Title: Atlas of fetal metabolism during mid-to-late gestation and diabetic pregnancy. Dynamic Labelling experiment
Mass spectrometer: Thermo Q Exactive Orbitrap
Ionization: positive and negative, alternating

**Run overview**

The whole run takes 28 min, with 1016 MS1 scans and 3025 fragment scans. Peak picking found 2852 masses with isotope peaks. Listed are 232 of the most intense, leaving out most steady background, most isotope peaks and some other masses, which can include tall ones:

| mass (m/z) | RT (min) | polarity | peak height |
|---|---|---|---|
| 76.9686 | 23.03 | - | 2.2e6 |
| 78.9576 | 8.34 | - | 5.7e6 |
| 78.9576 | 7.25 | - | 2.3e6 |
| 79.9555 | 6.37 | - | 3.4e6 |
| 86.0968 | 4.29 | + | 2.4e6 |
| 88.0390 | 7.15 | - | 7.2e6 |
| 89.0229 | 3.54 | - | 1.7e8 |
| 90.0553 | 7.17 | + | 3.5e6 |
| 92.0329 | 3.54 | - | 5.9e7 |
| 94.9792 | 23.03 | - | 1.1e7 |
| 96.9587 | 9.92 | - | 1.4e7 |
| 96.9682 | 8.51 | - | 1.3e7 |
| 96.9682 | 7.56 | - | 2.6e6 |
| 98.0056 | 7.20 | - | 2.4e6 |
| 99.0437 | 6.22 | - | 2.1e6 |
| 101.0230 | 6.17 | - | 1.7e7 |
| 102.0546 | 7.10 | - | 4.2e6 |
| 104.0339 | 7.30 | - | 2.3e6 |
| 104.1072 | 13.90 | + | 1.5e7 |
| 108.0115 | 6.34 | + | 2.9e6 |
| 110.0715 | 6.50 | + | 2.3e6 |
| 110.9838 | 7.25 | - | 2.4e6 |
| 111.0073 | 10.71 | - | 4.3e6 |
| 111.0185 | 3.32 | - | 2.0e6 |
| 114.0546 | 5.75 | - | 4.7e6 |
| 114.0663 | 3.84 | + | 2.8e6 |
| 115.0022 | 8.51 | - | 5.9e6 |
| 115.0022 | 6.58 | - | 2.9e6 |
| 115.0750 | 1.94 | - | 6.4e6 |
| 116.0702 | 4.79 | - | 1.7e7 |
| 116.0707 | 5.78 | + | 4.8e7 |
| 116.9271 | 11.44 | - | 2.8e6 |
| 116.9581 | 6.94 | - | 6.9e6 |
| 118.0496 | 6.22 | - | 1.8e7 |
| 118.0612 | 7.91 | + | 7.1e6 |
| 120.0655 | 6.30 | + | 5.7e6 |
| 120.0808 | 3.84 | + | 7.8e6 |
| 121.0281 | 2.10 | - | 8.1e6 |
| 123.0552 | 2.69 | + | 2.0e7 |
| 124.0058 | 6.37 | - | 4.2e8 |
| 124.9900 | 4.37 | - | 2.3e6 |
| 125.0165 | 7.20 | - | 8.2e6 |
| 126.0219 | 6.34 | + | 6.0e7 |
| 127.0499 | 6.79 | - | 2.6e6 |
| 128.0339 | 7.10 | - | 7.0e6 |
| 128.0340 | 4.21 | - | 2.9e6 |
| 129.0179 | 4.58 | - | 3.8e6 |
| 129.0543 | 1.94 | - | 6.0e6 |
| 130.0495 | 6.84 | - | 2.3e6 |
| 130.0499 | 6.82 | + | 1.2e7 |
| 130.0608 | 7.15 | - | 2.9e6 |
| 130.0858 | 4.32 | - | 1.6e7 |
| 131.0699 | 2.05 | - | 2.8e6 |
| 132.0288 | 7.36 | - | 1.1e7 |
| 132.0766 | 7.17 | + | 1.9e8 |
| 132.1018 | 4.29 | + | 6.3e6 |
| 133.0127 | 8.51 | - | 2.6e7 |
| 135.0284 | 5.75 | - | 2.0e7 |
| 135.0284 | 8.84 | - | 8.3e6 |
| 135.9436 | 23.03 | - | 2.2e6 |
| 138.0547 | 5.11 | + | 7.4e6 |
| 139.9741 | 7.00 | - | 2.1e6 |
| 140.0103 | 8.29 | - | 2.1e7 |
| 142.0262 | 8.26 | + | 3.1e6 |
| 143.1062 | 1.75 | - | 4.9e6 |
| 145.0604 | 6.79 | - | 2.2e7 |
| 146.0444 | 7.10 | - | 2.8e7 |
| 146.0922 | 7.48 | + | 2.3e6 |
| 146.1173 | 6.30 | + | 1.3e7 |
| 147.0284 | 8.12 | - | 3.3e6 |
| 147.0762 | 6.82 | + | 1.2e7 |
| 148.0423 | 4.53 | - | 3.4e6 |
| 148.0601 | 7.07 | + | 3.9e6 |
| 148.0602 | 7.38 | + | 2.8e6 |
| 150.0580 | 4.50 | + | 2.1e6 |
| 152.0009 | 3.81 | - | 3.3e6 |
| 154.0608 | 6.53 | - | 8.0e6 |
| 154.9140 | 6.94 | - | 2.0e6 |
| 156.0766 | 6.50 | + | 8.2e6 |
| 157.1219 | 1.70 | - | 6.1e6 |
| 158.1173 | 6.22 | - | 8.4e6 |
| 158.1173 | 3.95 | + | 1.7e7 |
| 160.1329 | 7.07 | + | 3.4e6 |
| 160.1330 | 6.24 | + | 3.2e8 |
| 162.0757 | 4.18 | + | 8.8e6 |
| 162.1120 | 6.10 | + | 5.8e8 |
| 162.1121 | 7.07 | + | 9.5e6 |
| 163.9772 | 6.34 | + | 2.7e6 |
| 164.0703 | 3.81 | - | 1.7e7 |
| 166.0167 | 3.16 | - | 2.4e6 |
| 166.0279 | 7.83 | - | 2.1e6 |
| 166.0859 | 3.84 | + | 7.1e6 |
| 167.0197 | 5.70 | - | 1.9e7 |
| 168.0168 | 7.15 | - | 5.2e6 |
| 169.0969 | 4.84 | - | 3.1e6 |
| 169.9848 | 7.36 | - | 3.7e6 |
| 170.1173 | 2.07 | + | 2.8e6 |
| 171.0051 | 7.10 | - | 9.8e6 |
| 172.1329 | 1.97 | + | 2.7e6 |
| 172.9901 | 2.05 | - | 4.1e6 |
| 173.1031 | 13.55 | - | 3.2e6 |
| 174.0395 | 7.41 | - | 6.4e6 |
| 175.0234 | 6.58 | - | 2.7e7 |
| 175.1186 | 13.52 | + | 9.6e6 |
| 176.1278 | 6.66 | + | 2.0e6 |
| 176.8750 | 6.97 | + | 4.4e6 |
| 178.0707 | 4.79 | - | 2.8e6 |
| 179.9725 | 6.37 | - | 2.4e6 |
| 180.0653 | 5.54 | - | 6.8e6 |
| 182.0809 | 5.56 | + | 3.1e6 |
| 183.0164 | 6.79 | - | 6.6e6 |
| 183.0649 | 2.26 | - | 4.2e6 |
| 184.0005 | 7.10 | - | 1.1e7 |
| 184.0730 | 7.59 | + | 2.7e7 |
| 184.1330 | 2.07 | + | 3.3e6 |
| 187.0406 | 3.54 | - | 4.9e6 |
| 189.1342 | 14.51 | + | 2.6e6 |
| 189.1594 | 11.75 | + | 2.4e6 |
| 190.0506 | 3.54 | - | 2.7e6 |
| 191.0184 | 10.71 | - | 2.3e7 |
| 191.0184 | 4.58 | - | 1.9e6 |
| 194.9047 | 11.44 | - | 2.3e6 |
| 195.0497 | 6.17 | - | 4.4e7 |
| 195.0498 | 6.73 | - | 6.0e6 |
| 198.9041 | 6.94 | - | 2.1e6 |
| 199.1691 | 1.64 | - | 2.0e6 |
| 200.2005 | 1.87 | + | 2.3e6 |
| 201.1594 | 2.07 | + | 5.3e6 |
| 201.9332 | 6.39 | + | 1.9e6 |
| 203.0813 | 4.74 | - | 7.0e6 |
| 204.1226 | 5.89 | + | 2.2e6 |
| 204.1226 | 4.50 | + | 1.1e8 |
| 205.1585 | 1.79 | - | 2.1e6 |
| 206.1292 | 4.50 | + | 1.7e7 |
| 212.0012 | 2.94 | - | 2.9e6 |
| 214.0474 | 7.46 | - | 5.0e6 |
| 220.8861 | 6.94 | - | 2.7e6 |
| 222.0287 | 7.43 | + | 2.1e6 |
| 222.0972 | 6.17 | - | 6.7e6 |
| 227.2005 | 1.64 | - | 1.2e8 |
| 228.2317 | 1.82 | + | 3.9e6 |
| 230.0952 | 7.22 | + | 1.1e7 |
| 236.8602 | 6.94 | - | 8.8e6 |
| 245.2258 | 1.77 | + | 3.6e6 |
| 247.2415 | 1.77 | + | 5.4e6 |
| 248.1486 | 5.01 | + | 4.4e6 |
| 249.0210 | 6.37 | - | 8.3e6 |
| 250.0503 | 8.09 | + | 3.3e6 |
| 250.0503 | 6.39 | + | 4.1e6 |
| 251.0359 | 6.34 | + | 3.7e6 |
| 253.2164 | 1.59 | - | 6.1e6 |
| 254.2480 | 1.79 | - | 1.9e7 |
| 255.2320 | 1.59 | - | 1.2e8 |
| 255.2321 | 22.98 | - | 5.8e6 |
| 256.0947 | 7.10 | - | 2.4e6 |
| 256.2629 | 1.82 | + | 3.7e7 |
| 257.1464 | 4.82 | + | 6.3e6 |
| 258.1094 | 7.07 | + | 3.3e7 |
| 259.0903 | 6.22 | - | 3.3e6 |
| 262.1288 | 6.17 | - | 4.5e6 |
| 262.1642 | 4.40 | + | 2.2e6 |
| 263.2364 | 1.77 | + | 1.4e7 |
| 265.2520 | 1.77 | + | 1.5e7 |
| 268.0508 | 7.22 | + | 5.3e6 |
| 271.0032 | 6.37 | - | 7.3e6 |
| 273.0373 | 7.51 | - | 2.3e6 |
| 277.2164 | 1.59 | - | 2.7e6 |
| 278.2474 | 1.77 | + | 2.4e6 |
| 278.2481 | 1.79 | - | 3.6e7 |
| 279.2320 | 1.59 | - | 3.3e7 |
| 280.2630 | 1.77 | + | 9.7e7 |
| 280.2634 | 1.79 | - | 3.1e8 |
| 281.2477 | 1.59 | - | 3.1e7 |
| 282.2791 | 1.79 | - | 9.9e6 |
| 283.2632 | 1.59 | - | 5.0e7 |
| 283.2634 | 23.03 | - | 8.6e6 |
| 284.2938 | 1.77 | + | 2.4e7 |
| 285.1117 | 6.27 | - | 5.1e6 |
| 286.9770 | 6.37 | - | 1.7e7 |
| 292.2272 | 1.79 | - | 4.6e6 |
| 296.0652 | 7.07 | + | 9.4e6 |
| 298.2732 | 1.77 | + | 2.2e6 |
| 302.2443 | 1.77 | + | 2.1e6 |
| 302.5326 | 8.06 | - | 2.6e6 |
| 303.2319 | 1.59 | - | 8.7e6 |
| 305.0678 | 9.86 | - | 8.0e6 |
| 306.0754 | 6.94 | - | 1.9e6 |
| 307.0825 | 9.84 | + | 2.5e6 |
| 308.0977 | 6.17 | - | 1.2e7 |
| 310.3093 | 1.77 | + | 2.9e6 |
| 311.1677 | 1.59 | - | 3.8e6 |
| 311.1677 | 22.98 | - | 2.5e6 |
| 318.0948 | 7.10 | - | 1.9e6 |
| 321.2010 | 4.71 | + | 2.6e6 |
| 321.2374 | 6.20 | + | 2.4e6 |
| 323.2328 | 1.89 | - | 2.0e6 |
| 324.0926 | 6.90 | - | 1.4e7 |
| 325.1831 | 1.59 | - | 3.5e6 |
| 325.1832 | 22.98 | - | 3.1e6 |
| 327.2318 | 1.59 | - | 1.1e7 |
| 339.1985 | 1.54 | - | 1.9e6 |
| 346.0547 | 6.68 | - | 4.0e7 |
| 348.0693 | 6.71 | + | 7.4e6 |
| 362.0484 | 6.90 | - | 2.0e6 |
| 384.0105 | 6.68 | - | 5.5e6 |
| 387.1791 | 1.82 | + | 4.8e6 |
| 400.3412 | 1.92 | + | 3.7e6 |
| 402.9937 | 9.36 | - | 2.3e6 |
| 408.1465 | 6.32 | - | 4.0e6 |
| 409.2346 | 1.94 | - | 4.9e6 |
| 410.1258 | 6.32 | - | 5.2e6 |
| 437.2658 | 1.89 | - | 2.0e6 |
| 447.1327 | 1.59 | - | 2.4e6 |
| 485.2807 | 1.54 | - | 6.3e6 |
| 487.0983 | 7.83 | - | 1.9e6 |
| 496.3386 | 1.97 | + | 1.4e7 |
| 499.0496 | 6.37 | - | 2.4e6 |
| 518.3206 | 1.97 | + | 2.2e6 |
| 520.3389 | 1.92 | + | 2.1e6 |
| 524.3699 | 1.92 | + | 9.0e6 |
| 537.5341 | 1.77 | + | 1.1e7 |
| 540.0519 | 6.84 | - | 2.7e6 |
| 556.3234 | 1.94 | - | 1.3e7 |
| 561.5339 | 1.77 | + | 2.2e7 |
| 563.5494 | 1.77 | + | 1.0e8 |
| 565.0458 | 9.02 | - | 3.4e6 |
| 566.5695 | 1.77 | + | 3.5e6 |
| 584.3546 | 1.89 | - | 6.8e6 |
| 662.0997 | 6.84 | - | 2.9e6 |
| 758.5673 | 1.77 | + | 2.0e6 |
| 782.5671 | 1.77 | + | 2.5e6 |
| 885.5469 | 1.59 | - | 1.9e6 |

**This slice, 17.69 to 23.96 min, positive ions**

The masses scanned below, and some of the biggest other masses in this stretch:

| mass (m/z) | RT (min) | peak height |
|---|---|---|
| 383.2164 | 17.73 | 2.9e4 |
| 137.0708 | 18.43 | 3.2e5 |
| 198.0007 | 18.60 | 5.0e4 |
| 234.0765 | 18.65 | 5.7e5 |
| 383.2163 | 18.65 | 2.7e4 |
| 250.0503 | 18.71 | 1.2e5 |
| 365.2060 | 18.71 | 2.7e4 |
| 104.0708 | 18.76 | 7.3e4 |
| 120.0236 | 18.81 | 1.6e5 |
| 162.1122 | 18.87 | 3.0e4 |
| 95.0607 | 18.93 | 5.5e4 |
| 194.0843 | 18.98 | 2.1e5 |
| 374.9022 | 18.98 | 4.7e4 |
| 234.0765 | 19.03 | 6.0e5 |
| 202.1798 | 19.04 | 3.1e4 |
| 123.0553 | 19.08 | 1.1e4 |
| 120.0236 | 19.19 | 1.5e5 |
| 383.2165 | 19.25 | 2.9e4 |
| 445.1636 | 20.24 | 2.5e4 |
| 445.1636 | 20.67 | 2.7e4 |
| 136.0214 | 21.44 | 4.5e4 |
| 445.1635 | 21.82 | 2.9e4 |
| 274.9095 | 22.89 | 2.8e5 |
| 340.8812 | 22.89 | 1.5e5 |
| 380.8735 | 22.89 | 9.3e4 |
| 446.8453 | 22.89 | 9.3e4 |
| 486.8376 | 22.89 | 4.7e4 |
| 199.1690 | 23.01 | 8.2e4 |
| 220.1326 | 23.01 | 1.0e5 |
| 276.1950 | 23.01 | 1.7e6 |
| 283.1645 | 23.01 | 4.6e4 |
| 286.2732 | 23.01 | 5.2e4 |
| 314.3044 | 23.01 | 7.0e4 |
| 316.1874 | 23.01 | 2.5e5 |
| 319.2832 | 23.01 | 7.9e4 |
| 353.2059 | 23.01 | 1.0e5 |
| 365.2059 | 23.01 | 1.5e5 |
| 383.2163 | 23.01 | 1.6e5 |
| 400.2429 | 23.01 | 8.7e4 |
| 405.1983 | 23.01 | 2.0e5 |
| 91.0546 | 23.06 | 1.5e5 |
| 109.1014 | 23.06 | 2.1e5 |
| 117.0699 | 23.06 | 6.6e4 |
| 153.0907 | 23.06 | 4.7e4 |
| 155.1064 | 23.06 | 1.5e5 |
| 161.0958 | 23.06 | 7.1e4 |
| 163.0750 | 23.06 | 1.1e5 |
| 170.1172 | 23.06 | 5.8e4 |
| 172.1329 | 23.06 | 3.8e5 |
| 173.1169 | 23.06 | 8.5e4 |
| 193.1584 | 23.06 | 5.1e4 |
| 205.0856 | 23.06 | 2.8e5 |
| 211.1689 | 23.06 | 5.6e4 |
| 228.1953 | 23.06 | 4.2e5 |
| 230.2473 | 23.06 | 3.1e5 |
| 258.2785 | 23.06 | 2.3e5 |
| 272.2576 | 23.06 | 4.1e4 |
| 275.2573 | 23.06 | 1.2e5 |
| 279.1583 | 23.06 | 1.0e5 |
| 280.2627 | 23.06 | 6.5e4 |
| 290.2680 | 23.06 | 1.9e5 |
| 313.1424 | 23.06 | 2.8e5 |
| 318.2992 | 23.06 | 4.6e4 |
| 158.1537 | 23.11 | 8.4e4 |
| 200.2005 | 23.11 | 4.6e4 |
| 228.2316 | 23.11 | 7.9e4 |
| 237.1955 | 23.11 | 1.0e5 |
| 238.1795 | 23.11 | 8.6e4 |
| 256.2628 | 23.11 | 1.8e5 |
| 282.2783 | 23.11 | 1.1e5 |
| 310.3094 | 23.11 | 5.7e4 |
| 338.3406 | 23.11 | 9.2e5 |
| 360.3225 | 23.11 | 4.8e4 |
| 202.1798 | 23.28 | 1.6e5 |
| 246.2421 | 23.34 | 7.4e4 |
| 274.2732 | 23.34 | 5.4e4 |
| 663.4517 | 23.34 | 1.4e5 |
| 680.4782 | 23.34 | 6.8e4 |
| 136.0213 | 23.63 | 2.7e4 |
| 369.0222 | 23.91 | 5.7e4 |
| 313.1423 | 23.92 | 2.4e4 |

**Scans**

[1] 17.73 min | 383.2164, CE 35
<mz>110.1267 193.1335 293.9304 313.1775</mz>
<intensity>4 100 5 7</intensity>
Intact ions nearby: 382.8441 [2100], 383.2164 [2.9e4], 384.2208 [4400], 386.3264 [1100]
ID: Tentative formulas, best first: C19H31N2O6+, score 0.34.

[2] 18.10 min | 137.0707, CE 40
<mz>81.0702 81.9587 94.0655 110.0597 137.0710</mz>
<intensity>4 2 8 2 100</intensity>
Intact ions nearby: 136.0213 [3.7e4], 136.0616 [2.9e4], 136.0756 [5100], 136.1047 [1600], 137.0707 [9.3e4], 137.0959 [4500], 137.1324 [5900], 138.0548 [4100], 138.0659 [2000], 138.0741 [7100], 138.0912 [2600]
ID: Ion formula C7H9N2O+; adduct and structure open.
Annotated peaks: 81.0702 C6H9+ (CN2O lost); 94.0655 C6H8N+ (HNCO lost); 110.0597 C6H8NO+ (HCN lost); 137.0710 C7H9N2O+ (precursor)

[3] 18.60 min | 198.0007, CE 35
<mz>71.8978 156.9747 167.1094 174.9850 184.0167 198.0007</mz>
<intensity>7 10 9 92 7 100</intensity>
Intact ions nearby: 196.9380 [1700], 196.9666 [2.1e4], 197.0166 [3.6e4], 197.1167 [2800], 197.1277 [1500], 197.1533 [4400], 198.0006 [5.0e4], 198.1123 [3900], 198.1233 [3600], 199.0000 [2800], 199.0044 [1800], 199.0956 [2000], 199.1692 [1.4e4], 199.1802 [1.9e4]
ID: Likely inorganic or metal-containing ion.

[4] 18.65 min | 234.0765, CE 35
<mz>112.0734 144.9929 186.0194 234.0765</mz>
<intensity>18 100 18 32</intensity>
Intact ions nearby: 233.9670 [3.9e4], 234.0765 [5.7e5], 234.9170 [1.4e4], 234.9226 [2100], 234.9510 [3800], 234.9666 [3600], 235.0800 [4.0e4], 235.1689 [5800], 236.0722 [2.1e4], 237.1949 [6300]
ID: [M+Na]+ of C7H17NO4S; best candidate, uncertain: C[N+](C)(CCO)CCCS(=O)(=O)[O-]. Likely class: Organic sulfonic acids and derivatives.
Ranked candidates for C7H17NO4S [M+Na]+: C[N+](C)(CCO)CCCS(=O)(=O)[O-] 53%; none of these 47%
Annotated peaks: 112.0734 C4H11NNaO+ (C3H6O3S lost); 144.9929 C3H6NaO3S+ (C4H11NO lost); 234.0765 C7H17NNaO4S+ (precursor)

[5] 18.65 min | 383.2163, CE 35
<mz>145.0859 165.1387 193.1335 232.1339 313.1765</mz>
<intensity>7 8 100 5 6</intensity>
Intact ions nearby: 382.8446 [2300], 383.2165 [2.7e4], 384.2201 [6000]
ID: Tentative formulas, best first: C19H31N2O6+, score 0.85. If right, neutral C19H30N2O6, [M+H]+. Under C19H31N2O6+: fragment formulas: 313.1765 C15H25N2O5+, 232.1339 C14H18NO2+, 193.1335 C11H17N2O+, 165.1387 C10H17N2+, 145.0859 C7H13O3+.

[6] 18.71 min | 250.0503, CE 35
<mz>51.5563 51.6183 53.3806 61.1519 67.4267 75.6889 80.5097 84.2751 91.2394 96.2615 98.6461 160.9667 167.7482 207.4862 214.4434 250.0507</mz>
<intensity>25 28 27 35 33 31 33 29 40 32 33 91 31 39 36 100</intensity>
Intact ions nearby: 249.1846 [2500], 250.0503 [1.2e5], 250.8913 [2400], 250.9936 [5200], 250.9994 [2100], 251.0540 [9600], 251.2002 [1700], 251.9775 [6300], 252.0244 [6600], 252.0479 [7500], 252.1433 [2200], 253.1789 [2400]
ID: Ion formula C7H17KNO4S+; adduct and structure open. Another ion of the same compound would help confirm this. Much of the strong signal is not assigned to this ion.

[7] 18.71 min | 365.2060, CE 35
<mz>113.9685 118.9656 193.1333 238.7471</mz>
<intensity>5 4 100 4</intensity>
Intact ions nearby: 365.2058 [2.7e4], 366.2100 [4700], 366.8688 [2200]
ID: Tentative formulas, best first: C19H29N2O5+, score 0.20.

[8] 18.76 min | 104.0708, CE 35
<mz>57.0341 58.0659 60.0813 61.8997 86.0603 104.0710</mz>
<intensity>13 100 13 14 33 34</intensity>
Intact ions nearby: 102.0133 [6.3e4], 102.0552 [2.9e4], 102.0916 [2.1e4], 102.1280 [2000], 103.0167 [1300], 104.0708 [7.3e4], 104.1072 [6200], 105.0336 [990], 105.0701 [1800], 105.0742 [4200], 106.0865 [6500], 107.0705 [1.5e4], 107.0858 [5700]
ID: [M+H]+ of C4H9NO2; a weak lead is 3-aminoisobutanoic acid, CC(CN)C(=O)O or something close to it.
Ranked candidates for C4H9NO2 [M+H]+: 3-aminoisobutanoic acid, CC(CN)C(=O)O 49%; none of these 51%
Annotated peaks: 57.0341 C3H5O+ (CH5NO lost); 58.0659 C3H8N+ (CH2O2 lost); 60.0813 C3H10N+ (CO2 lost); 86.0603 C4H8NO+ (H2O lost); 104.0710 C4H10NO2+ (precursor)

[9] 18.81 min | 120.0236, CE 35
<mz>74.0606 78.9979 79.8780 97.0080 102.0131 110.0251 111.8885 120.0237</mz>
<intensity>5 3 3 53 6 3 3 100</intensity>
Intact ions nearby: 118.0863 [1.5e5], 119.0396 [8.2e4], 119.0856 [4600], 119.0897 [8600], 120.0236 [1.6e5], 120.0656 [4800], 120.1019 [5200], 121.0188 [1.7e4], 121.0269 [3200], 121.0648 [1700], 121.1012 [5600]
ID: Mass differences fit H2O to 102.0131.

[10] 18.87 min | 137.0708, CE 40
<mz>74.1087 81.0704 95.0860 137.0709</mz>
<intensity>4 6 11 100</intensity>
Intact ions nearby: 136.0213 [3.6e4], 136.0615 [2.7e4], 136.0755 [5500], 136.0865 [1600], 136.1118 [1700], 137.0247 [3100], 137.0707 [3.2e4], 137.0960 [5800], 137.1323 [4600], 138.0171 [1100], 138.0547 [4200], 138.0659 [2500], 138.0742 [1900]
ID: Ion formula C7H9N2O+; adduct and structure open. A better scan would help confirm this.

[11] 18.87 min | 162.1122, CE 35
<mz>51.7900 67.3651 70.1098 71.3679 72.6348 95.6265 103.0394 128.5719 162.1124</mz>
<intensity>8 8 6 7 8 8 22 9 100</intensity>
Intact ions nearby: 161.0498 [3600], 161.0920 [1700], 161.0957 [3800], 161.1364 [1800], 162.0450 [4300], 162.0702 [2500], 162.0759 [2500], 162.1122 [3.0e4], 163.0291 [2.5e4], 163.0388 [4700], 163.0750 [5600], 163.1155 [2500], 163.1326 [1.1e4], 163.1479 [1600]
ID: Ion formula C7H16NO3+; adduct and structure open. A better scan would help confirm this.

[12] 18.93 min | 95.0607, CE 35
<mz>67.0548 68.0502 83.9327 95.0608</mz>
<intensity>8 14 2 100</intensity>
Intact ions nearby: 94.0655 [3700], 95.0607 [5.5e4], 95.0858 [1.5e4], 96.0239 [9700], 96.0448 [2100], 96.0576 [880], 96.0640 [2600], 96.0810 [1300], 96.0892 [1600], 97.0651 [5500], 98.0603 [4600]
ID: Ion C5H7N2+, likely [M+H]+ of C5H6N2; structure open.
Annotated peaks: 68.0502 C4H6N+ (HCN lost); 95.0608 C5H7N2+ (precursor)

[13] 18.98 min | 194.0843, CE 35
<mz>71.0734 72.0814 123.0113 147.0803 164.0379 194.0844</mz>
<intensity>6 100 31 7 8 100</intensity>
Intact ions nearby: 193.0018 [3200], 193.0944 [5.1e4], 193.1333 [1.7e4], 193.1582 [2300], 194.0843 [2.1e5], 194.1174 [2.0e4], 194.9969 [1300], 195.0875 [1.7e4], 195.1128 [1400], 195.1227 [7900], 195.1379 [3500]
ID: Ion formula probably C7H16NO3S+.
Annotated peaks: 72.0814 C4H10N+ (C3H6O3S lost); 123.0113 C3H7O3S+ (C4H9N lost); 164.0379 C5H10NO3S+ (C2H6 lost); 194.0844 C7H16NO3S+ (precursor)

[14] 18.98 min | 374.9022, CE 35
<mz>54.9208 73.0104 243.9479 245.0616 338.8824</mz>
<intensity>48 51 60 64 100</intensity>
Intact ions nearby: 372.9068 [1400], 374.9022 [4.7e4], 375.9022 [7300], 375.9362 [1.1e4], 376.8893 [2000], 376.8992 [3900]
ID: Likely inorganic or metal-containing ion.

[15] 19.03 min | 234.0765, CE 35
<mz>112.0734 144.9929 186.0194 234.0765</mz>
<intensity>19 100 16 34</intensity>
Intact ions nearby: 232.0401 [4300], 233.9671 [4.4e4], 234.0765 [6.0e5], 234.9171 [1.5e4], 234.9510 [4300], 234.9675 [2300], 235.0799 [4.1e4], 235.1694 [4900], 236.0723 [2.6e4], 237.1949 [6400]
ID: [M+Na]+ of C7H17NO4S; best candidate, uncertain: C[N+](C)(CCO)CCCS(=O)(=O)[O-]. Likely class: Organic sulfonic acids and derivatives.
Ranked candidates for C7H17NO4S [M+Na]+: C[N+](C)(CCO)CCCS(=O)(=O)[O-] 53%; none of these 47%
Annotated peaks: 112.0734 C4H11NNaO+ (C3H6O3S lost); 144.9929 C3H6NaO3S+ (C4H11NO lost); 234.0765 C7H17NNaO4S+ (precursor)

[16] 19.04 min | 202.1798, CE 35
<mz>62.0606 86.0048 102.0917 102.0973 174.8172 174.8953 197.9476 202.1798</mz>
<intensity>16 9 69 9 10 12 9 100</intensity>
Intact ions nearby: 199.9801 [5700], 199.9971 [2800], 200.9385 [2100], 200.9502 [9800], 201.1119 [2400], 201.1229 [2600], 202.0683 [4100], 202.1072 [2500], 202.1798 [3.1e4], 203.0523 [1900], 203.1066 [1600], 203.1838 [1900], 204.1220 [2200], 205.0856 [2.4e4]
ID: [M+H]+ of C11H23NO2, probably 4-Hydroxy-1-(2-hydroxyethyl)-2,2,6,6-tetramethylpiperidine, CC1(C)CC(O)CC(C)(C)N1CCO.
Ranked candidates for C11H23NO2 [M+H]+: 4-Hydroxy-1-(2-hydroxyethyl)-2,2,6,6-tetramethylpiperidine, CC1(C)CC(O)CC(C)(C)N1CCO 75%; none of these 25%
Annotated peaks: 62.0606 C2H8NO+ (C9H16O lost); 102.0917 C5H12NO+ (C6H12O lost); 202.1798 C11H24NO2+ (precursor)

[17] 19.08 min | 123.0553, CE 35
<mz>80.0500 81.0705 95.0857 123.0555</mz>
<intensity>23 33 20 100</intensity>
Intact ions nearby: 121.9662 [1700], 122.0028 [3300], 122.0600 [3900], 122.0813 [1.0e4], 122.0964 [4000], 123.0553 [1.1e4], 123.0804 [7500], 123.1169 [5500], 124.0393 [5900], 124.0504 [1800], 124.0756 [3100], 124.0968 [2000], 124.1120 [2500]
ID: Ion formula probably C6H7N2O+. This spectrum alone may not be enough to confirm it. The spectrum may be mixed.

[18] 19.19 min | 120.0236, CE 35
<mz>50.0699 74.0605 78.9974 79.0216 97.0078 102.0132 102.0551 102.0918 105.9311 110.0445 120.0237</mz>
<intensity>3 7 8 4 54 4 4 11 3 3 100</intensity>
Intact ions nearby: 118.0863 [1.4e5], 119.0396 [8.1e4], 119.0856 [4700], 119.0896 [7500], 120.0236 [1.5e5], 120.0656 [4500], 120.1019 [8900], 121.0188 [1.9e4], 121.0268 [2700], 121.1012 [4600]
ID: Not annotated.

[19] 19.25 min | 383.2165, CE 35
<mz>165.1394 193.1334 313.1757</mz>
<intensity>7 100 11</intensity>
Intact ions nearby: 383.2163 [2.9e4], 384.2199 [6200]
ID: Tentative formulas, best first: C19H31N2O6+, score 0.60. If right, neutral C19H30N2O6, [M+H]+. Under C19H31N2O6+: fragment formulas: 313.1757 C15H25N2O5+, 193.1334 C11H17N2O+, 165.1394 C10H17N2+.

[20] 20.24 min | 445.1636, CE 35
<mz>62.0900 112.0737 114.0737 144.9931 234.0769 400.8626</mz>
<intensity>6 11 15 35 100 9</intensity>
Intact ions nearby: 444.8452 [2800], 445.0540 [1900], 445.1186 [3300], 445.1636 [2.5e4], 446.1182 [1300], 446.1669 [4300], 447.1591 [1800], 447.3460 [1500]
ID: Ion formula probably C14H34N2NaO8S2+.
Annotated peaks: 112.0737 C4H11NNaO+

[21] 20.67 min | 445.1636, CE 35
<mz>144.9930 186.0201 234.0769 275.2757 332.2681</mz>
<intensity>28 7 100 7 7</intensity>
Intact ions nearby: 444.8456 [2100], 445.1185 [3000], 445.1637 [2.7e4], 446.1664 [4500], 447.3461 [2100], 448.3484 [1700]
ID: Ion formula C14H34N2NaO8S2+; adduct and structure open. Another ion of the same compound would help confirm this.

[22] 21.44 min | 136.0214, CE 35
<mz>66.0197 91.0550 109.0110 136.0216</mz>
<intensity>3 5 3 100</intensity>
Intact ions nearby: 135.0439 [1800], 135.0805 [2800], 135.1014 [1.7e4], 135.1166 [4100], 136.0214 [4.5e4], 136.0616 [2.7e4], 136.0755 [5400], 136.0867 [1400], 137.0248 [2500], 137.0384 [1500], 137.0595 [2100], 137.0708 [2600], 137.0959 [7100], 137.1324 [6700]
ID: Ion formula probably C7H6NS+.

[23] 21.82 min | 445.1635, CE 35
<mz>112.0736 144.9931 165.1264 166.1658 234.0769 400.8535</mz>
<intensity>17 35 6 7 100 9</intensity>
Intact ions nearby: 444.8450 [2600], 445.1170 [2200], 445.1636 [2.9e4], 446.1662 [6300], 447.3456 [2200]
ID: Ion formula probably C14H34N2NaO8S2+.
Annotated peaks: 112.0736 C4H11NNaO+

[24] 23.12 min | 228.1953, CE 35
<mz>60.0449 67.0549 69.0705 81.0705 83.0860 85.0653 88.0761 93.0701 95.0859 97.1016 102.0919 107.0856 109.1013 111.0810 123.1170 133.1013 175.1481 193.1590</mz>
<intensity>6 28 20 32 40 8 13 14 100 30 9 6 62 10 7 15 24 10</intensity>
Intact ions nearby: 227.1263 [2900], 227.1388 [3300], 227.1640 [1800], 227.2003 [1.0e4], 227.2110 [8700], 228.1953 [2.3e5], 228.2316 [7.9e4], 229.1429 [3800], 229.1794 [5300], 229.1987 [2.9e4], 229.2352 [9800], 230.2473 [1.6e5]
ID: Ion formula C13H26NO2+; adduct and structure open.
Annotated peaks: 60.0449 C2H6NO+ (C11H20O lost); 67.0549 C5H7+ (C8H19NO2 lost); 69.0705 C5H9+ (C8H17NO2 lost); 81.0705 C6H9+ (C7H17NO2 lost); 83.0860 C6H11+ (C7H15NO2 lost); 85.0653 C5H9O+ (C8H17NO lost); 88.0761 C4H10NO+ (C9H16O lost); 93.0701 C7H9+; 95.0859 C7H11+ (C6H15NO2 lost); 97.1016 C7H13+ (C6H13NO2 lost); 102.0919 C5H12NO+ (C8H14O lost); 107.0856 C8H11+; 109.1013 C8H13+ (C5H13NO2 lost); 111.0810 C7H11O+ (C6H15NO lost); 123.1170 C9H15+ (C4H11NO2 lost); 133.1013 C10H13+; 175.1481 C13H19+ (2 H2O + NH3 lost); 193.1590 C13H21O+ (H2O + NH3 lost)

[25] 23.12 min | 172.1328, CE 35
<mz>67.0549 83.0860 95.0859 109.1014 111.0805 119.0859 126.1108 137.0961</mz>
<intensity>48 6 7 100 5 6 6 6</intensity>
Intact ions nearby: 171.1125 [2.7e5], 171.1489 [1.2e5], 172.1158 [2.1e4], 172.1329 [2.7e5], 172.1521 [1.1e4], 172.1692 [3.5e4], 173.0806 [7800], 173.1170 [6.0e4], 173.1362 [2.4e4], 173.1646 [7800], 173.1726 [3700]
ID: Ion formula C9H18NO2+; adduct and structure open.
Annotated peaks: 67.0549 C5H7+ (C4H11NO2 lost); 83.0860 C6H11+ (C3H7NO2 lost); 95.0859 C7H11+ (C2H7NO2 lost); 109.1014 C8H13+ (CH5NO2 lost); 111.0805 C7H11O+ (C2H7NO lost); 119.0859 C9H11+ (2 H2O + NH3 lost); 137.0961 C9H13O+ (H2O + NH3 lost)

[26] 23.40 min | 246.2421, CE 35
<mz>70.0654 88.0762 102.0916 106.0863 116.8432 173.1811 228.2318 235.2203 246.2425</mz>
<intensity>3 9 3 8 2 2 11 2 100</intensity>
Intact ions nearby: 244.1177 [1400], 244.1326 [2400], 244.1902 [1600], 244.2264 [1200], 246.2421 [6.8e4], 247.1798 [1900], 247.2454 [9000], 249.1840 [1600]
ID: Ion formula C14H32NO2+; adduct and structure open.
Annotated peaks: 228.2318 C14H30NO+ (H2O lost); 246.2425 C14H32NO2+ (precursor)

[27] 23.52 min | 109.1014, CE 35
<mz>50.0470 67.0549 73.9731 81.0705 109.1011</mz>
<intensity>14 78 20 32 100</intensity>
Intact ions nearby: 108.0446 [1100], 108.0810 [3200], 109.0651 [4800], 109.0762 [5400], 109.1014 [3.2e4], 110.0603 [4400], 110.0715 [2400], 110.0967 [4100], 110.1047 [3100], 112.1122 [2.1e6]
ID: This mass peaks at the same time as that of scan 24, whose fragments include this mass, so it may be a piece formed before the scan. From this scan alone: Ion formula C8H13+; adduct and structure open.
Annotated peaks: 67.0549 C5H7+ (C3H6 lost); 81.0705 C6H9+ (C2H4 lost); 109.1011 C8H13+ (precursor)

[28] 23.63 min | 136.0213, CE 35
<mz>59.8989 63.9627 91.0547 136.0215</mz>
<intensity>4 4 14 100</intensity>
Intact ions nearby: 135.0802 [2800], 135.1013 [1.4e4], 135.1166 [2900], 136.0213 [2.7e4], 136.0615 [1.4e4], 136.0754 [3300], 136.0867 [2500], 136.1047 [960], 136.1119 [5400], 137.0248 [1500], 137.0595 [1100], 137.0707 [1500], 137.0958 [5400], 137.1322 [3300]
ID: Ion formula probably C7H6NS+. The spectrum may be mixed.

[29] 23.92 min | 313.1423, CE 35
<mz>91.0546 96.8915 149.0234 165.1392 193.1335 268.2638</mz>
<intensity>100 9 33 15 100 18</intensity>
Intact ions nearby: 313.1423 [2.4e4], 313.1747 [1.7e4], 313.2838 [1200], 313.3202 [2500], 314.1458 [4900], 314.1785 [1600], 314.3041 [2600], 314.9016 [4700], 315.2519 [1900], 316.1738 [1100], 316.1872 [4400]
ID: Ion formula C19H21O4+; adduct and structure open. Much of the strong signal is not assigned to this ion.

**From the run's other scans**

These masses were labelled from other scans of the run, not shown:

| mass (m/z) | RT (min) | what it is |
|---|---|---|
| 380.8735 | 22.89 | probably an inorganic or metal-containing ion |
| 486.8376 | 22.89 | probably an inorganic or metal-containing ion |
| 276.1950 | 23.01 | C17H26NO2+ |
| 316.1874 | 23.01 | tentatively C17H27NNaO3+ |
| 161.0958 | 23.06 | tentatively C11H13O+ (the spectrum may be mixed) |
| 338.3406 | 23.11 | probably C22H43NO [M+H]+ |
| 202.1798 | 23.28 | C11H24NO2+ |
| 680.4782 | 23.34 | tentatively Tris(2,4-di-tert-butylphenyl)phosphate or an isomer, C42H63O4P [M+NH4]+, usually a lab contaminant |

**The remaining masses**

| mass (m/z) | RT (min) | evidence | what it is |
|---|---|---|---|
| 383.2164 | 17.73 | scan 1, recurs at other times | unknown (perhaps background, or a peak's tail) |
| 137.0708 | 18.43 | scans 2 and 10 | C7H9N2O+ |
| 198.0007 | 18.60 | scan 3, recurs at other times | probably an inorganic or metal-containing ion (perhaps background, or a peak's tail) |
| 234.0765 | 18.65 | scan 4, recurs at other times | tentatively C[N+](C)(CCO)CCCS(=O)(=O)[O-], C7H17NO4S [M+Na]+, usually a lab contaminant (perhaps background, or a peak's tail) |
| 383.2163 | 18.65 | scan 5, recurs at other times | unknown (perhaps background, or a peak's tail) |
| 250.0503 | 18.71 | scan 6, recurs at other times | probably C7H17KNO4S+ (the spectrum may be mixed) (perhaps background, or a peak's tail) |
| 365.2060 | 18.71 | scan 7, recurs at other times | unknown (perhaps background, or a peak's tail) |
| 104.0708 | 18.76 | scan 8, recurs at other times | tentatively 3-aminoisobutanoic acid or an isomer, C4H9NO2 [M+H]+ (perhaps background, or a peak's tail) |
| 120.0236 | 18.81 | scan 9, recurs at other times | unknown (perhaps background, or a peak's tail) |
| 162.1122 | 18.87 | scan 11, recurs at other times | probably C7H16NO3+ (perhaps background, or a peak's tail) |
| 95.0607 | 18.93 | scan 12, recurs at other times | probably C5H6N2 [M+H]+ (perhaps background, or a peak's tail) |
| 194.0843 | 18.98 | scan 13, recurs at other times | tentatively C7H16NO3S+ (perhaps background, or a peak's tail) |
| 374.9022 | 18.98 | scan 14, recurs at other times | probably an inorganic or metal-containing ion (perhaps background, or a peak's tail) |
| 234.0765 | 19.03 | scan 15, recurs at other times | tentatively C[N+](C)(CCO)CCCS(=O)(=O)[O-], C7H17NO4S [M+Na]+, usually a lab contaminant (perhaps background, or a peak's tail) |
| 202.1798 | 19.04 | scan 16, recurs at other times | likely 4-Hydroxy-1-(2-hydroxyethyl)-2,2,6,6-tetramethylpiperidine, C11H23NO2 [M+H]+, usually a lab contaminant (perhaps background, or a peak's tail) |
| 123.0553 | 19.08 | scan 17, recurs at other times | tentatively C6H7N2O+ (the spectrum may be mixed) (perhaps background, or a peak's tail) |
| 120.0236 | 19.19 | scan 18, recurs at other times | unknown (perhaps background, or a peak's tail) |
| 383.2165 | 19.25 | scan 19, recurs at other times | unknown (perhaps background, or a peak's tail) |
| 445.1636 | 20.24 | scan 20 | tentatively C14H34N2NaO8S2+ |
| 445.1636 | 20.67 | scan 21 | probably C14H34N2NaO8S2+ |
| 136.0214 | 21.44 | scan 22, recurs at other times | tentatively C7H6NS+ (perhaps background, or a peak's tail) |
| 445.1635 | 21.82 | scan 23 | tentatively C14H34N2NaO8S2+ |
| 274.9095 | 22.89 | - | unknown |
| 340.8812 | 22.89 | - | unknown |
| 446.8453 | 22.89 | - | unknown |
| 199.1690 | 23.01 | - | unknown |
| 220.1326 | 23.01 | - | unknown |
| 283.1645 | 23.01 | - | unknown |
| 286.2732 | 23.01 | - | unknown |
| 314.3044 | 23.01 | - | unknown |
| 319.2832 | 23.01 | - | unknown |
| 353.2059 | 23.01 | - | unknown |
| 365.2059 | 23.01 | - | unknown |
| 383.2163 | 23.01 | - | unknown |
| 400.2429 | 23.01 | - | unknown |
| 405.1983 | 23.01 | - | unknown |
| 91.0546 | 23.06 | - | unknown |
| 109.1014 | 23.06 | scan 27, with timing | C8H13+, probably an in-source fragment of the molecule that gives 228.1953 (C13H22O2) |
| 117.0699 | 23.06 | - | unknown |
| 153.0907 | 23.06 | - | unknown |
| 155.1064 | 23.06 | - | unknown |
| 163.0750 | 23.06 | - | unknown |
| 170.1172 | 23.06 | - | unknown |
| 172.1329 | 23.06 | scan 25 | C9H18NO2+ |
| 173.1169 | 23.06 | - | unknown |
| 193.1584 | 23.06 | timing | probably [M+H-H2O]+ of the molecule that gives 228.1953 (C13H22O2) |
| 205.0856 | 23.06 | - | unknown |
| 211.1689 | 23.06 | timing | probably [M+H]+ of the molecule that gives 228.1953 (C13H22O2) |
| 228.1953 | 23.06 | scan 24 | C13H26NO2+, which with 211.1689, 193.1584 and 109.1014 fits [M+NH4]+ of C13H22O2 |
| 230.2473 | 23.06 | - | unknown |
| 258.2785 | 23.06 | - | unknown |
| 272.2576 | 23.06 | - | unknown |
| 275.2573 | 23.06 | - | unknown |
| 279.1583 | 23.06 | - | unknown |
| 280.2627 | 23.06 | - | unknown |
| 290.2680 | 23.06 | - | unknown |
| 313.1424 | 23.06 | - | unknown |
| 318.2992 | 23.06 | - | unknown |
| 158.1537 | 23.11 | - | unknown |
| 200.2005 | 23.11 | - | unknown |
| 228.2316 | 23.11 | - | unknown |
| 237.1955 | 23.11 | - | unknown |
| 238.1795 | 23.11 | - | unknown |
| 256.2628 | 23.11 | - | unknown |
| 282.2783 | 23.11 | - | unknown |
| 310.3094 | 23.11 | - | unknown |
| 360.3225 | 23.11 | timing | probably [M+Na]+ of the molecule that gives 338.3406 (C22H43NO) |
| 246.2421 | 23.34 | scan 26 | C14H32NO2+ |
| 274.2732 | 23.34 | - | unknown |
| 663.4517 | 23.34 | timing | probably [M+H]+ of the molecule that gives 680.4782 (tentatively Tris(2,4-di-tert-butylphenyl)phosphate or an isomer), usually a lab contaminant |
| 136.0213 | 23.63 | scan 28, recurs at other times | tentatively C7H6NS+ (the spectrum may be mixed) (perhaps background, or a peak's tail) |
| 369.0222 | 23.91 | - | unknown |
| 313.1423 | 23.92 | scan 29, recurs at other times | probably C19H21O4+ (the spectrum may be mixed) (perhaps background, or a peak's tail) |

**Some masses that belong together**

- At 23.06 min, 4 masses probably come from one molecule, C13H22O2: 228.1953 [M+NH4]+, 211.1689 [M+H]+, 193.1584 [M+H-H2O]+ and 109.1014 fragment.
- At 23.11 min, 2 masses probably come from one molecule, C22H43NO: 338.3406 [M+H]+ and 360.3225 [M+Na]+.
- At 23.34 min, 2 masses probably come from one molecule, tentatively Tris(2,4-di-tert-butylphenyl)phosphate or an isomer (C42H63O4P), usually a lab contaminant: 680.4782 [M+NH4]+ and 663.4517 [M+H]+.